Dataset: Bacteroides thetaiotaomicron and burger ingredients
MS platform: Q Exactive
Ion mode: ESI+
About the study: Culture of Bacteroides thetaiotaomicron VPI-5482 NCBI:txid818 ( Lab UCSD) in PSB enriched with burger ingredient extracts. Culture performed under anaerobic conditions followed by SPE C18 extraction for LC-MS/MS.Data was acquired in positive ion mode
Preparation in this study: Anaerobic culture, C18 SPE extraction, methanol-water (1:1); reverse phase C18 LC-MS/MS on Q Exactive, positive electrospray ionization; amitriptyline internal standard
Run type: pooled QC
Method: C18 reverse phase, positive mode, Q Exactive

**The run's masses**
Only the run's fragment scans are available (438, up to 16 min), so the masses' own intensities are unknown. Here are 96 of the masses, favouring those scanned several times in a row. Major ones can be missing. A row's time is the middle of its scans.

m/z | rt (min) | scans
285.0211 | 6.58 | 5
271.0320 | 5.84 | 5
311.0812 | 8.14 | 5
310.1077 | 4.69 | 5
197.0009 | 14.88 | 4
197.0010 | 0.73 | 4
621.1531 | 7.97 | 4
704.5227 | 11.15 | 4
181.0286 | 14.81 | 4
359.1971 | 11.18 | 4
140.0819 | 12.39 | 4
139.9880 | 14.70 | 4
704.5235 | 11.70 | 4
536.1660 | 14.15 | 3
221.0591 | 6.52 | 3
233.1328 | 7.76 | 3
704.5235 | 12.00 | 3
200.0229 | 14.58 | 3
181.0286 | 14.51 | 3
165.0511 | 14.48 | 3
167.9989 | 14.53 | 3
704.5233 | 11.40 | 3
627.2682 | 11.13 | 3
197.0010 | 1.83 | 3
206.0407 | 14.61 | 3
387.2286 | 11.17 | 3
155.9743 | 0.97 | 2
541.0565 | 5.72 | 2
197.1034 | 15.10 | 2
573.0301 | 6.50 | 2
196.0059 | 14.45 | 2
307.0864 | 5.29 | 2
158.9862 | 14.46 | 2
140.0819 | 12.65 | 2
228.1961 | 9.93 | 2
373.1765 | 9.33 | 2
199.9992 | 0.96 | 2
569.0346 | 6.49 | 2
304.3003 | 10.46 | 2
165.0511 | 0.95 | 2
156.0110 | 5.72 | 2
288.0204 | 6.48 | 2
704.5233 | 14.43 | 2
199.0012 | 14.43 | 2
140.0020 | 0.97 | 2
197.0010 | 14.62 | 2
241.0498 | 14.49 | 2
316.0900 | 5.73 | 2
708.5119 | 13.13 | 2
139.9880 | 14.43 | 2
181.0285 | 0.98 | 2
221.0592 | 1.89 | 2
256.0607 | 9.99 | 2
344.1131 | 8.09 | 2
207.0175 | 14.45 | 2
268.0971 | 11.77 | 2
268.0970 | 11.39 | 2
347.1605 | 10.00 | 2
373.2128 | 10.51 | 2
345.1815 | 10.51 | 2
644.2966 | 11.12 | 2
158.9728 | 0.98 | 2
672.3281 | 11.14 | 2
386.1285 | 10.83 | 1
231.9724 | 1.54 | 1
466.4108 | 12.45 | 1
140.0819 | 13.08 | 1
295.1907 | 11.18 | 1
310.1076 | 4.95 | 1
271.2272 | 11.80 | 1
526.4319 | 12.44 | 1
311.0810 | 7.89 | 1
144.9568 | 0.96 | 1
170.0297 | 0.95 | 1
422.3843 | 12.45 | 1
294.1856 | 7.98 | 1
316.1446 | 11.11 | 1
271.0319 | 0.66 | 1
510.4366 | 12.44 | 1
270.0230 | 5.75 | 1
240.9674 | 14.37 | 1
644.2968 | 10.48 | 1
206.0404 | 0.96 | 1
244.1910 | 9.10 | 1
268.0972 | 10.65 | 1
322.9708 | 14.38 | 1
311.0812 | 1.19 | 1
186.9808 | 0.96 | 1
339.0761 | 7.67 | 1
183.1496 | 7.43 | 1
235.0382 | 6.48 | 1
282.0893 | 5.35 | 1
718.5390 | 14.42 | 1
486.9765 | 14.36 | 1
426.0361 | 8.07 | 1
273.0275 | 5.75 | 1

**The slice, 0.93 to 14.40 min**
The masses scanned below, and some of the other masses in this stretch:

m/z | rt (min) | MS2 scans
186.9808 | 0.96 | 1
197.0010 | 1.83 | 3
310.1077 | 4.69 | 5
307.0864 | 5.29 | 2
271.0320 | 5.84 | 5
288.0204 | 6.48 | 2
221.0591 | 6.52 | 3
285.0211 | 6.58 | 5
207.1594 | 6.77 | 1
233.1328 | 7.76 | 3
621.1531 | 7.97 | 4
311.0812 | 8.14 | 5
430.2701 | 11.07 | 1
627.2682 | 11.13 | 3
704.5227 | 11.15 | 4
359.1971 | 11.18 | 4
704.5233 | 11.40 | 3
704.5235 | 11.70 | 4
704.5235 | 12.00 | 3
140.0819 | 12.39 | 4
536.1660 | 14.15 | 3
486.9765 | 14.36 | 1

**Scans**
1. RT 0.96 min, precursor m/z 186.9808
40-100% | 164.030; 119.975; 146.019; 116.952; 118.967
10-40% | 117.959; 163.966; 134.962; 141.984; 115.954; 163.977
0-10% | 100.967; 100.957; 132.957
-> Likely inorganic or metal-containing ion.

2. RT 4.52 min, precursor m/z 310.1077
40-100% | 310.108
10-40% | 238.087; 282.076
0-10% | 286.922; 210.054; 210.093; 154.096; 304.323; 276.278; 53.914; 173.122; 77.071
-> Losses from the precursor: C2H4 to 282.076. Candidate ion formulas, none certain: C18H16NO4+, score 0.91. If C18H16NO4+: peaks explained: 282.076 C16H12NO4+, 238.087 C15H12NO2+.

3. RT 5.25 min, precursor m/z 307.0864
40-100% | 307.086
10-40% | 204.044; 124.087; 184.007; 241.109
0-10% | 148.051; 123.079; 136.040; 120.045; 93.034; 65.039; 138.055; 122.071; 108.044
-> Likely Cc1cc(C)nc(NS(=O)(=O)c2ccc(NC=O)cc2)n1 (C13H14N4O3S, [M+H]+). Class: Benzene and substituted derivatives.
Peak assignments: m/z 307.086 precursor; m/z 241.109 C13H13N4O+ (H2O2S lost); m/z 204.044 C6H10N3O3S+; m/z 184.007 C7H6NO3S+ from *S(=O)(=O)c1ccc(NC=O)cc1; m/z 148.051 C7H6N3O+; m/z 138.055 C7H8NO2+; m/z 136.040 C7H6NO2+; m/z 124.087 C6H10N3+ from *Nc1nc(C)cc(C)n1; m/z 123.079 C6H9N3+•; m/z 122.071 C6H8N3+ from *Nc1nc(C)cc(C)n1; m/z 120.045 C7H6NO+ from *c1ccc(NC=O)cc1; m/z 93.034 C6H5O+; m/z 65.039 C5H5+
Ranked candidates for C13H14N4O3S [M+H]+: Cc1cc(C)nc(NS(=O)(=O)c2ccc(NC=O)cc2)n1 73%; not listed 27%

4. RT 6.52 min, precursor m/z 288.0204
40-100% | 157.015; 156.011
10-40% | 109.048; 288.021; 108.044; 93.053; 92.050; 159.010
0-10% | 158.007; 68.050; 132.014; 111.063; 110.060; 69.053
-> [M+H]+ of C10H10ClN3O3S; best candidate, uncertain: Cc1onc(NS(=O)(=O)c2ccc(N)cc2)c1Cl.
Peak assignments: m/z 288.021 precursor; m/z 159.010 C6H7O3S+; m/z 156.011 C6H6NO2S+; m/z 108.044 C6H6NO+; m/z 92.050 C6H6N+; m/z 68.050 C4H6N+
Ranked candidates for C10H10ClN3O3S [M+H]+: Cc1onc(NS(=O)(=O)c2ccc(N)cc2)c1Cl 65%; not listed 35%

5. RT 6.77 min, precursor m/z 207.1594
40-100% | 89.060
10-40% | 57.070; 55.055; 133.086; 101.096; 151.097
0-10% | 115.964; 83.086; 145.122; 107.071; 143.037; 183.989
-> Likely Triethylene glycol monobutyl ether, CCCCOCCOCCOCCO (C10H22O4, [M+H]+).
Peak assignments: m/z 151.097 C6H15O4+ from *OCCOCCOCCO; m/z 133.086 C6H13O3+ from *CCOCCOCCO; m/z 101.096 C6H13O+ from *CCOCCCC; m/z 89.060 C4H9O2+ from *CCOCCO; m/z 83.086 C6H11+; m/z 57.070 C4H9+ from *CCCC; m/z 55.055 C4H7+
Ranked candidates for C10H22O4 [M+H]+: Triethylene glycol monobutyl ether, CCCCOCCOCCOCCO 80%; not listed 20%

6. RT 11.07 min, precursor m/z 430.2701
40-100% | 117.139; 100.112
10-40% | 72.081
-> Candidate ion formulas, none certain: C24H36N3O4+, score 0.81. The first would be C24H35N3O4 as [M+H]+. If C24H36N3O4+: assigned product ions: 117.139 C6H17N2+, 100.112 C6H14N+, 72.081 C4H10N+.

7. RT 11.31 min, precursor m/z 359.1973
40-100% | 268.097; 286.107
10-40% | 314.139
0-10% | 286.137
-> Ion formula probably C20H27N2O4+. Some main peaks are unassigned, so the spectrum may be mixed.

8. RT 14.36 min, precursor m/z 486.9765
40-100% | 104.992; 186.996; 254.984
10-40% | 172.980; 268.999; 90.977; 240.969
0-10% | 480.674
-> Likely salt cluster ion: C10H12O10F3Na6+.

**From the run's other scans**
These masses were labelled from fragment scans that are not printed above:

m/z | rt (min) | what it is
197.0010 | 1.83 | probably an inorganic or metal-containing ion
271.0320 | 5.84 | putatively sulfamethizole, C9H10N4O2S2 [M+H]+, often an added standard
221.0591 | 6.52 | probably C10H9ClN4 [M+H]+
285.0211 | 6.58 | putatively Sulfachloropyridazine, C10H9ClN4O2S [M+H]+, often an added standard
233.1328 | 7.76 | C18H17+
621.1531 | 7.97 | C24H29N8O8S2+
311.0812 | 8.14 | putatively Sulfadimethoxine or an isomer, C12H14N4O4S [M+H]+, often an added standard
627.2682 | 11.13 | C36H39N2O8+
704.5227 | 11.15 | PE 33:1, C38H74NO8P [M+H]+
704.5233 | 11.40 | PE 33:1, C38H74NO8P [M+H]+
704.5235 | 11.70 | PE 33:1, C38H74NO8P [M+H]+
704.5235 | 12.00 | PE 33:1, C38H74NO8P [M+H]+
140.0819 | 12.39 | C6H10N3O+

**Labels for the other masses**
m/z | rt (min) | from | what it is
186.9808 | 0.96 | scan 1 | probably an inorganic or metal-containing ion
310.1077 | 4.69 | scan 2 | unknown
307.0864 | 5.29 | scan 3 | likely Cc1cc(C)nc(NS(=O)(=O)c2ccc(NC=O)cc2)n1, C13H14N4O3S [M+H]+
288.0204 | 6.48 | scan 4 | tentatively Cc1onc(NS(=O)(=O)c2ccc(N)cc2)c1Cl, C10H10ClN3O3S [M+H]+, often an added standard
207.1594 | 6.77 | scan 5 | likely Triethylene glycol monobutyl ether, C10H22O4 [M+H]+, usually a lab contaminant
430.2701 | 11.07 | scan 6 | unknown
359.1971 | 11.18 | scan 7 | tentatively C20H27N2O4+ (the spectrum may be mixed)
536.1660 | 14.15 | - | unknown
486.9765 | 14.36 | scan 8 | probably a salt cluster ion